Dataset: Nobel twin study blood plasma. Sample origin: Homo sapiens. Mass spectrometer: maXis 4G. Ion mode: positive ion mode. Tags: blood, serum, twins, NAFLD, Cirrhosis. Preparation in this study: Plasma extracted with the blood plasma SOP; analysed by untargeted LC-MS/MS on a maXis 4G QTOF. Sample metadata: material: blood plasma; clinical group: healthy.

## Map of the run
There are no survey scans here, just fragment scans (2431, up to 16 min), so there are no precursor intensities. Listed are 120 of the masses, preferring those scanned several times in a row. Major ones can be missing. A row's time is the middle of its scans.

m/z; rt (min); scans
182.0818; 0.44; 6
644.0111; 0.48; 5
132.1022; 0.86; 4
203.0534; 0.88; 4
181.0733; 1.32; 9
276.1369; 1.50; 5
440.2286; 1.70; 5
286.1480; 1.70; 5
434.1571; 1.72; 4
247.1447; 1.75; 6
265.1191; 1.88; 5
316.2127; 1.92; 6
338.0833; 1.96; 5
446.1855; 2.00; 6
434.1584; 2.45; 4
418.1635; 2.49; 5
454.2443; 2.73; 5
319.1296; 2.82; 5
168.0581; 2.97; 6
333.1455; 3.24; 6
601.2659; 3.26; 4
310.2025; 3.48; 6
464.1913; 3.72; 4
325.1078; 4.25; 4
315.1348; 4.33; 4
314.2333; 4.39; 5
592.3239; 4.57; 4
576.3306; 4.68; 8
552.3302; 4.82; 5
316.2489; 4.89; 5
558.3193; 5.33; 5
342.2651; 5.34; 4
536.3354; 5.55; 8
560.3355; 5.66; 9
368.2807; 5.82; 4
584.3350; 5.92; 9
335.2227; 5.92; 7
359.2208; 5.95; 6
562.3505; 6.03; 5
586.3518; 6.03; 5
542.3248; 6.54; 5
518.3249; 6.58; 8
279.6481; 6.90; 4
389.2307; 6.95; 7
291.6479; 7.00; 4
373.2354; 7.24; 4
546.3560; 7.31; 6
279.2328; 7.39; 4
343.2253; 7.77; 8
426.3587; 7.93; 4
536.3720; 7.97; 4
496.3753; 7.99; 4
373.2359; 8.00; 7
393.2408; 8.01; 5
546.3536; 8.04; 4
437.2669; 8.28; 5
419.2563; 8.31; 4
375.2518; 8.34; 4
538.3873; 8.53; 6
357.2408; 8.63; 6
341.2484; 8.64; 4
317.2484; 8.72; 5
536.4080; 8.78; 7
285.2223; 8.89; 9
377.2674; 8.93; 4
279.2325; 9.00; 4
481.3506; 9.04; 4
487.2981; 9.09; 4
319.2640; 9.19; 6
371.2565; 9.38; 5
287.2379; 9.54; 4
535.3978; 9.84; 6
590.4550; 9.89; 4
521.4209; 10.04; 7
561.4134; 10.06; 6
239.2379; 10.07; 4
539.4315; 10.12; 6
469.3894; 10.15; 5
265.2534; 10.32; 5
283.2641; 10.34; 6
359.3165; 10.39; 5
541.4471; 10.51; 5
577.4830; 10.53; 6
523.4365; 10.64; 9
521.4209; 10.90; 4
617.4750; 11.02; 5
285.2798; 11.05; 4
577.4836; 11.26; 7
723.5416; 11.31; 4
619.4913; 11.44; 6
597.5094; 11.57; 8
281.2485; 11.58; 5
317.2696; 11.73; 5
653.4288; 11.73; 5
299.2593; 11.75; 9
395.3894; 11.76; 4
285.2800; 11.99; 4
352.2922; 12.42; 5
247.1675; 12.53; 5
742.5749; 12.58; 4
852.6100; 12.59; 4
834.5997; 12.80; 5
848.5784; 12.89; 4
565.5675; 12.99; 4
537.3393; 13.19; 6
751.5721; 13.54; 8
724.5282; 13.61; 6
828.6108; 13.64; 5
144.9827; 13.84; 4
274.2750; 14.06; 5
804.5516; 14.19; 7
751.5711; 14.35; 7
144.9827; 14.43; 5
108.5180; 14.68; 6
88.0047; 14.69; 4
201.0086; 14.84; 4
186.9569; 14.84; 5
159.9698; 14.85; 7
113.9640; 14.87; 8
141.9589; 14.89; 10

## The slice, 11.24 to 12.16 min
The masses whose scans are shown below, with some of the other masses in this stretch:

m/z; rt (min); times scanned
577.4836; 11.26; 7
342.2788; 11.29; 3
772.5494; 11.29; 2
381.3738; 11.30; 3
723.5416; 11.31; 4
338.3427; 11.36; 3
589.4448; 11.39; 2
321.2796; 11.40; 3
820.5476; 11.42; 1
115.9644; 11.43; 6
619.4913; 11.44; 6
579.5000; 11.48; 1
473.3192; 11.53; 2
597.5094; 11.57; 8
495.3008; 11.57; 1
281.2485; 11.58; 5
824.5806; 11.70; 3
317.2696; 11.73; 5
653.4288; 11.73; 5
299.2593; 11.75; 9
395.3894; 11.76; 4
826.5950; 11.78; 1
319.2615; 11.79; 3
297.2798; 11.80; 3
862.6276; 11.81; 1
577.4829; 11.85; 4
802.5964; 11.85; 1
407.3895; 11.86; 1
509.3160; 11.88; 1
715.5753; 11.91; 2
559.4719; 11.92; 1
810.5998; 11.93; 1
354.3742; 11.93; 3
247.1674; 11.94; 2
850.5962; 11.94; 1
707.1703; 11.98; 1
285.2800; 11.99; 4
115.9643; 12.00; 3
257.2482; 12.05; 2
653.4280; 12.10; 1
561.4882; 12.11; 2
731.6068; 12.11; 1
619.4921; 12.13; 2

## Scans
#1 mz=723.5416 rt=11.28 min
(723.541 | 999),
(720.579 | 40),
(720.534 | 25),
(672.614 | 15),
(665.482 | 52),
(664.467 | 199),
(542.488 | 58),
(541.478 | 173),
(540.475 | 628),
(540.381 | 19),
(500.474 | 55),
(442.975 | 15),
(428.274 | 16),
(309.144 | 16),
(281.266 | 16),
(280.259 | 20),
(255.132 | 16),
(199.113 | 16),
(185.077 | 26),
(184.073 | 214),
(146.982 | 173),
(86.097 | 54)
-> Ion C39H77N2NaO6P+, likely [M+Na]+ of C39H77N2O6P; structure open. (p = 0.95). Likely class: Sphingolipids.
Annotated peaks:
86.097: C5H12N+
146.982: C2H5NaO4P+
540.475: C34H63NNaO2+
664.467: C36H68NNaO6P+
723.541: C39H77N2NaO6P+ (precursor)

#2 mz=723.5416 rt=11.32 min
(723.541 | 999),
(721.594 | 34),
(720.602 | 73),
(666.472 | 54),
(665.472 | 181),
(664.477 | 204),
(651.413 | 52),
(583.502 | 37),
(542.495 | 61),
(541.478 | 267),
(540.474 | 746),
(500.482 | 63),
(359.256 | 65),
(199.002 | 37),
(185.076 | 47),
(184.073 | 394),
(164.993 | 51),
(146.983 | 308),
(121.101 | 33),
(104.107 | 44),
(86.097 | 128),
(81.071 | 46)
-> Ion C39H77N2NaO6P+, likely [M+Na]+ of C39H77N2O6P; structure open. (p = 0.93). Likely class: Sphingolipids.
Annotated peaks:
81.071: C6H9+
86.097: C5H12N+
104.107: C5H14NO+
121.101: C9H13+
146.983: C2H5NaO4P+
540.474: C34H63NNaO2+
723.541: C39H77N2NaO6P+ (precursor)

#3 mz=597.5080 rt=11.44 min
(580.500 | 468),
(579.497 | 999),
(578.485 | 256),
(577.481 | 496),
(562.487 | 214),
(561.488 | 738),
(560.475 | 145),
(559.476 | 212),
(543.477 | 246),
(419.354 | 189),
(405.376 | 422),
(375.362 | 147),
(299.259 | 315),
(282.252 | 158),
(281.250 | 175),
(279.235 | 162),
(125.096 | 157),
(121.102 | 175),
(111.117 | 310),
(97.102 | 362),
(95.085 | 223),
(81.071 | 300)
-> Best ion formula, uncertain: C36H69O6+. (p = 0.55).
Annotated peaks:
81.071: C6H9+
97.102: C7H13+
111.117: C8H15+
121.102: C9H13+
125.096: C8H13O+
281.250: C18H33O2+
299.259: C18H35O3+
375.362: C26H47O+
405.376: C27H49O2+
543.477: C36H63O3+
561.488: C36H65O4+
579.497: C36H67O5+

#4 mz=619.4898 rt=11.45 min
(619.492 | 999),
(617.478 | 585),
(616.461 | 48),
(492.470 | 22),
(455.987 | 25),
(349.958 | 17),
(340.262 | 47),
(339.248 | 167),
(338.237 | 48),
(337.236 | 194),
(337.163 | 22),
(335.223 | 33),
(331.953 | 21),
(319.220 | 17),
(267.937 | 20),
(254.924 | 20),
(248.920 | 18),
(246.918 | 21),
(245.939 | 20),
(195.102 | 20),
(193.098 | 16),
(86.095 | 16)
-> Best ion formula, uncertain: C36H68NaO6+. A better scan would help confirm this.

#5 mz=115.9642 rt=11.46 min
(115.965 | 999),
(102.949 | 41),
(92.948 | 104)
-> Reads as inorganic or metal-containing ion. A better scan would help confirm this. (p = 0.68)

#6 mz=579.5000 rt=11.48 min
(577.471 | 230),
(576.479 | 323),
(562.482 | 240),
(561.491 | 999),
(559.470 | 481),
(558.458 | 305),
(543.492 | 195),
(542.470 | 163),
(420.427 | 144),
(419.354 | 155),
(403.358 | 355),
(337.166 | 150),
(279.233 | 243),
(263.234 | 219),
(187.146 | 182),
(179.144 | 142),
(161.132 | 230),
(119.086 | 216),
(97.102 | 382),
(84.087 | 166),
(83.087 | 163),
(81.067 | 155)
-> Best ion formula, uncertain: C36H67O5+.

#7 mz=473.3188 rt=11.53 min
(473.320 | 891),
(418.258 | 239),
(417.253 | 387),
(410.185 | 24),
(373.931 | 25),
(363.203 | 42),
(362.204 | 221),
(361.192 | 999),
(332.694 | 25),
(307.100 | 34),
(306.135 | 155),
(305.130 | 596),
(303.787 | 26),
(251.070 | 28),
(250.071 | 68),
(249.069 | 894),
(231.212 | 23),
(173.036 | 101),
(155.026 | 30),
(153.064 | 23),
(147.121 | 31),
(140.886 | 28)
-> Ion C29H46O3P+, likely [M+H]+ of C29H45O3P; structure open.

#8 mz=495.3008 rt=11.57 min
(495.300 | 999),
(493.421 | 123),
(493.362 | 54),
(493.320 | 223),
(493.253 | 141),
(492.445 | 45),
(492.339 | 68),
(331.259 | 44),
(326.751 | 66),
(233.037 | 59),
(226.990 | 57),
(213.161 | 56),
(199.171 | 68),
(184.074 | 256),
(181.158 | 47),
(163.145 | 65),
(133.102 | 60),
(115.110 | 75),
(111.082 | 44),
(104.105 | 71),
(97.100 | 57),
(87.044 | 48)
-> Comes out with scan 7, and the two masses fit one molecule, C29H45O3P, as [M+H]+ there and [M+Na]+ here. From this scan alone: Low-mass fragments fit 133.102 C10H13+, 87.044 C4H7O2+. Formula: undetermined. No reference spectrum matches.

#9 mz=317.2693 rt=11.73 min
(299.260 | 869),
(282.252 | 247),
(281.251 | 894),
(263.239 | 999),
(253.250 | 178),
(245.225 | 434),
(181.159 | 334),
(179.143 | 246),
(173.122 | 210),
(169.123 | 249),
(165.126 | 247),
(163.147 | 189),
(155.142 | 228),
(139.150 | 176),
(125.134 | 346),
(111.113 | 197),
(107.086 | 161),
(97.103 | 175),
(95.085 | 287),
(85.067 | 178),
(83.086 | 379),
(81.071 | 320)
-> The ion is C18H37O4+.

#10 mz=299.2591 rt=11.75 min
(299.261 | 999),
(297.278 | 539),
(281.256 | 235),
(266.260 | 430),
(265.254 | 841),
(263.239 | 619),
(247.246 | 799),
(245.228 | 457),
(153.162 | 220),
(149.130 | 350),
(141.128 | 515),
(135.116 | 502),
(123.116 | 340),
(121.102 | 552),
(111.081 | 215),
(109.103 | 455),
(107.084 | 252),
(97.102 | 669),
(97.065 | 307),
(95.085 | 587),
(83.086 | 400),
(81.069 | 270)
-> The ion is C18H35O3+. A better scan would help confirm this.

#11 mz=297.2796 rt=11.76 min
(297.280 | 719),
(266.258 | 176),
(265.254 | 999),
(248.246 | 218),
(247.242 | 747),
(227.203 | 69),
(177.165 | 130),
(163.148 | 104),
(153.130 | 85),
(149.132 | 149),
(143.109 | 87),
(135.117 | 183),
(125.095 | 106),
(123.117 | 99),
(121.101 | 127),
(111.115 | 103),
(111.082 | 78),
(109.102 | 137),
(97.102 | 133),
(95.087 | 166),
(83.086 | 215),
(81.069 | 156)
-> Ion C19H37O2+, likely [M+H]+ of C19H36O2; structure open. (p = 0.81). Likely class: Fatty Acyls.
Annotated peaks:
81.069: C6H9+
83.086: C6H11+
95.087: C7H11+
97.102: C7H13+
109.102: C8H13+
121.101: C9H13+
123.117: C9H15+
125.095: C8H13O+
135.117: C10H15+
149.132: C11H17+
163.148: C12H19+
247.242: C18H31+
265.254: C18H33O+
297.280: C19H37O2+ (precursor)

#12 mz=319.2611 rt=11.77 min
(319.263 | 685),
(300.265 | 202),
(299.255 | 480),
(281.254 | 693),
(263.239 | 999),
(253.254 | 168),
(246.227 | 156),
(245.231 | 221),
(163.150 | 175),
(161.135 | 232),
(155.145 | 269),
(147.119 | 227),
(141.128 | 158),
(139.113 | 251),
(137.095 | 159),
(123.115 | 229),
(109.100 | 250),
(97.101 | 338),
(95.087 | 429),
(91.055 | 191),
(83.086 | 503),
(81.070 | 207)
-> Elutes with scan 11, and the two masses fit one molecule, C19H36O2, as [M+H]+ there and [M+Na]+ here. That would make the ion C19H36NaO2+.
Annotated peaks:
81.070: C6H9+
83.086: C6H11+
91.055: C7H7+
97.101: C7H13+
137.095: C7H14NaO+
141.128: C9H17O+
253.254: C17H33O+
263.239: C18H31O+
319.263: C19H36NaO2+ (precursor)

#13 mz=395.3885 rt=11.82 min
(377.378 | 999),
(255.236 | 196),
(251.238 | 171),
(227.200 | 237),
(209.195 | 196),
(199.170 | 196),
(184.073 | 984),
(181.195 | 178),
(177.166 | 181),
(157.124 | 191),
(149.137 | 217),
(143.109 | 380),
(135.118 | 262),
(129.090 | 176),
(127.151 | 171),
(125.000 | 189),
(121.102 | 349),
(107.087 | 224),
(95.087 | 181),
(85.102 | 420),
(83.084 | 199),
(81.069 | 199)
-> Mass differences fit H2O to 377.378. Low-mass fragments fit 121.102 C9H13+, 85.102 C6H13+. Formula: undetermined. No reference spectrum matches.

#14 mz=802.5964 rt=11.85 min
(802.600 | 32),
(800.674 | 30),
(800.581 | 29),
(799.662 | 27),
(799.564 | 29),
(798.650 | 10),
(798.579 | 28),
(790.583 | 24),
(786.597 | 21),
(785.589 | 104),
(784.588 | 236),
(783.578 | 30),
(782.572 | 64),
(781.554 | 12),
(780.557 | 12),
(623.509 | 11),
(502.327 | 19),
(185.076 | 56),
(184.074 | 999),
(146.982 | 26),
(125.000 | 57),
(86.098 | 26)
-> Likely the lipid PC 36:2;O (C44H84NO9P, [M+H]+). (p = 0.89).
Annotated peaks:
125.000: C2H6O4P+
184.074: C5H15NO4P+
784.588: C44H83NO8P+
802.600: C44H85NO9P+ (precursor)

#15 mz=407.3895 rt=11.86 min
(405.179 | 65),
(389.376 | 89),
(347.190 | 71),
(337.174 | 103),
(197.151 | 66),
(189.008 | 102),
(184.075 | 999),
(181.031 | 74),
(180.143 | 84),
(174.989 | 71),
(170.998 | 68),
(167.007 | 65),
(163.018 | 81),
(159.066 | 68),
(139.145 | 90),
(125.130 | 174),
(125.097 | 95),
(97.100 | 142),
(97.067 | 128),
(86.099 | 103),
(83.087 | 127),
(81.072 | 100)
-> Low-mass fragments fit 125.097 C8H13O+. Formula: undetermined. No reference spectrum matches.

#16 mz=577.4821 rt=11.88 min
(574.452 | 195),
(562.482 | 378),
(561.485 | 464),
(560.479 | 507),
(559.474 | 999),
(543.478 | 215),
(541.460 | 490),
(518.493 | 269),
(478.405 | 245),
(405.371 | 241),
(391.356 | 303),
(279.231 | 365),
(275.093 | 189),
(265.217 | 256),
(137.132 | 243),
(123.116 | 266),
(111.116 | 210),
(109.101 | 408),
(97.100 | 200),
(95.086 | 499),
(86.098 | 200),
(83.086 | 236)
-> Mass differences fit H2O to 559.474, 2 H2O to 541.460. Low-mass fragments fit 137.132 C10H17+, 123.116 C9H15+, 109.101 C8H13+, 95.086 C7H11+, 86.098 C5H12N+, 83.086 C6H11+. Formula: undetermined. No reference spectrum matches.

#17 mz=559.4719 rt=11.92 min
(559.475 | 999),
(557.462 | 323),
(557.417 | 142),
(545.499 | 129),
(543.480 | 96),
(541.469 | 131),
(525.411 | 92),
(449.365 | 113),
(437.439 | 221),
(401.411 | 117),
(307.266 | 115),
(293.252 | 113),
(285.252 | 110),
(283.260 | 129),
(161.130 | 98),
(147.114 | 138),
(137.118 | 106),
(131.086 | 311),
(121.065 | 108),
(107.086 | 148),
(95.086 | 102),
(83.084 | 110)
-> Best ion formula, uncertain: C36H63O4+.

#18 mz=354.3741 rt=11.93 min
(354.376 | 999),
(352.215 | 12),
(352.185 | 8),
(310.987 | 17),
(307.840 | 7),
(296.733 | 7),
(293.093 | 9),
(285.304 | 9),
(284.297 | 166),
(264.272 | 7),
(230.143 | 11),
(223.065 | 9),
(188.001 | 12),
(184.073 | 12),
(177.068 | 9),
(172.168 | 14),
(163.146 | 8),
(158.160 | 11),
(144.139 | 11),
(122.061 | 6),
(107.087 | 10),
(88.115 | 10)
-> Ion C23H48NO+, likely [M+H]+ of C23H47NO; structure open. (p = 0.82).
Annotated peaks:
144.139: C8H18NO+
284.297: C18H38NO+
354.376: C23H48NO+ (precursor)

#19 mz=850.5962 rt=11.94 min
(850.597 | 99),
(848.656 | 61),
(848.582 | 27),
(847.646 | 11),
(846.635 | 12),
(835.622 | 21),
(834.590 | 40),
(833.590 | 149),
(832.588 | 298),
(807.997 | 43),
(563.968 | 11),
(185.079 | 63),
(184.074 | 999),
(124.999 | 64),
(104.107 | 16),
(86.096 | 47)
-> Likely the lipid PC 40:6;O (C48H84NO9P, [M+H]+). (p = 0.86).
Annotated peaks:
86.096: C5H12N+
124.999: C2H6O4P+
184.074: C5H15NO4P+
832.588: C48H83NO8P+
850.597: C48H85NO9P+ (precursor)

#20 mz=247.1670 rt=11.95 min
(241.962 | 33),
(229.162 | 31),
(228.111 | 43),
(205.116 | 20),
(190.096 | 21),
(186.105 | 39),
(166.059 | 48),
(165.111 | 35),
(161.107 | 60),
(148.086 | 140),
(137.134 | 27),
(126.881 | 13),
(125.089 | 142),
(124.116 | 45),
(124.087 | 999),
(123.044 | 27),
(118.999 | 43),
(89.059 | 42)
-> Best ion formula, uncertain: C12H19N6+. A better scan would help confirm this. (p = 0.86).
Annotated peaks:
124.087: C6H10N3+
161.107: C10H13N2+

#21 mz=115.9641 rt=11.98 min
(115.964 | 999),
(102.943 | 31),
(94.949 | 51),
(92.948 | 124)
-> Reads as inorganic or metal-containing ion. A better scan would help confirm this. (p = 0.75)

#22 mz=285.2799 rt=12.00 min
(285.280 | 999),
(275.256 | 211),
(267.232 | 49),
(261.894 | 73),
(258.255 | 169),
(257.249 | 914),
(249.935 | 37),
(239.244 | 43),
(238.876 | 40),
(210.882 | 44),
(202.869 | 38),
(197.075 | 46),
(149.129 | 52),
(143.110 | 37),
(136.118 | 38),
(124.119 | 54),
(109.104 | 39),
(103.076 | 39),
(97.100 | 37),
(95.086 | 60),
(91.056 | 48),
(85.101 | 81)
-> Tentatively ethyl hexadecanoate, CCCCCCCCCCCCCCCC(=O)OCC or a related isomer (C18H36O2, [M+H]+). (p = 0.56). Likely class: Fatty Acyls.
Annotated peaks:
85.101: C6H13+
95.086: C7H11+
103.076: C5H11O2+
257.249: C16H33O2+
285.280: C18H37O2+ (precursor)

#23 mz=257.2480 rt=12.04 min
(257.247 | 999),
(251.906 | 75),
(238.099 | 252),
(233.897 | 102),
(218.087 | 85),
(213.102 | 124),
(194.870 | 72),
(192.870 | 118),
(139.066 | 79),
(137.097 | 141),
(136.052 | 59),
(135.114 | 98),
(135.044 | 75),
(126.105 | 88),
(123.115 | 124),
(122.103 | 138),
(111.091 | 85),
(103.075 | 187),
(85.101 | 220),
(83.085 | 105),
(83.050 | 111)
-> Best ion formula, uncertain: C16H33O2+. Possibly formed in the source.

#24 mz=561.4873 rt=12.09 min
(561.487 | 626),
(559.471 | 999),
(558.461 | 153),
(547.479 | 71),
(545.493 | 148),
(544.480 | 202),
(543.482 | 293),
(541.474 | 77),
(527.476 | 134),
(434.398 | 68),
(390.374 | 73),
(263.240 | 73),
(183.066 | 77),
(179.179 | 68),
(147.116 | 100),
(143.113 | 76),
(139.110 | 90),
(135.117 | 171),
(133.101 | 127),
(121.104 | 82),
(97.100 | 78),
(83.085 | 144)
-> Best ion formula, uncertain: C36H65O4+.

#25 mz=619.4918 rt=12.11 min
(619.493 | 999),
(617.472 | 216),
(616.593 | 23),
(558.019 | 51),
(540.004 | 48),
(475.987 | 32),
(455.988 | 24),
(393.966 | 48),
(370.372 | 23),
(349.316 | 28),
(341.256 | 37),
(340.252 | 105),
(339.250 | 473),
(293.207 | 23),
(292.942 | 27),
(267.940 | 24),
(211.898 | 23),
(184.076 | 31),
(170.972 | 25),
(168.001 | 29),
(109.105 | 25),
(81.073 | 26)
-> Best ion formula, uncertain: C36H68NaO6+. A better scan would help confirm this. (p = 0.76).
Annotated peaks:
339.250: C18H36NaO4+
619.493: C36H68NaO6+ (precursor)

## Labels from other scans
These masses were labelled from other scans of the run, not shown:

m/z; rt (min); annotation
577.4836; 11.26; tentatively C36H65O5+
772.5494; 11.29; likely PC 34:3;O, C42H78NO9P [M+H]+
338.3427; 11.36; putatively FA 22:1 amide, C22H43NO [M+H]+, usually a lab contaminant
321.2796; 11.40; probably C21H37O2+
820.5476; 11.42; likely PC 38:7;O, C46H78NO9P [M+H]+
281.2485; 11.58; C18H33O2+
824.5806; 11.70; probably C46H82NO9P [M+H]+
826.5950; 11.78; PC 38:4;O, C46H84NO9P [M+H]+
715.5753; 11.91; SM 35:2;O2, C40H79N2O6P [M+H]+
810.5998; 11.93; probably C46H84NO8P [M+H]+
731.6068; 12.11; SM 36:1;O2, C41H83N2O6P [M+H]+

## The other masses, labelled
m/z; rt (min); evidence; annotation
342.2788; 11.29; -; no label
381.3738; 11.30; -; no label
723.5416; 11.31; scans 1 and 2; probably C39H77N2O6P [M+Na]+
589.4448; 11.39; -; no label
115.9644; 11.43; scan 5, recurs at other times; probably an inorganic or metal-containing ion (perhaps background, or a peak's tail)
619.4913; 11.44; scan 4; tentatively C36H68NaO6+
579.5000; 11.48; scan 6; tentatively C36H67O5+
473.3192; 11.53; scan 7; probably C29H45O3P [M+H]+
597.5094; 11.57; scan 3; tentatively C36H69O6+
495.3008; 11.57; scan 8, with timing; probably [M+Na]+ of the molecule that gives 473.3192 (C29H45O3P)
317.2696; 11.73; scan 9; probably C18H37O4+
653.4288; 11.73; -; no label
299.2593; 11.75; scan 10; probably C18H35O3+
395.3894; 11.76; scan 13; no label
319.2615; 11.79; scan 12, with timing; probably [M+Na]+ of the molecule that gives 297.2798 (C19H36O2)
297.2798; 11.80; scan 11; probably C19H36O2 [M+H]+
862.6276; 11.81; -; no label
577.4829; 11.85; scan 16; no label
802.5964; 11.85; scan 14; likely PC 36:2;O, C44H84NO9P [M+H]+
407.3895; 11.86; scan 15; no label
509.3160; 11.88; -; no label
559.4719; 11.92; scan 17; tentatively C36H63O4+
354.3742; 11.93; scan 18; probably C23H47NO [M+H]+
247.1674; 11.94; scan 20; tentatively C12H19N6+
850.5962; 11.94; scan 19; likely PC 40:6;O, C48H84NO9P [M+H]+
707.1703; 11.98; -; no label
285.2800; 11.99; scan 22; tentatively ethyl hexadecanoate or an isomer, C18H36O2 [M+H]+
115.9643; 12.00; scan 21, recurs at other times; probably an inorganic or metal-containing ion (perhaps background, or a peak's tail)
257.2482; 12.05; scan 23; tentatively C16H33O2+
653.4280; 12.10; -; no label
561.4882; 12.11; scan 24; tentatively C36H65O4+
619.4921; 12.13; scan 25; tentatively C36H68NaO6+

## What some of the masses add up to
- At 11.53 min, 2 masses probably come from one molecule, C29H45O3P: 473.3192 [M+H]+ and 495.3008 [M+Na]+.
- At 11.80 min, 2 masses probably come from one molecule, C19H36O2: 297.2798 [M+H]+ and 319.2615 [M+Na]+.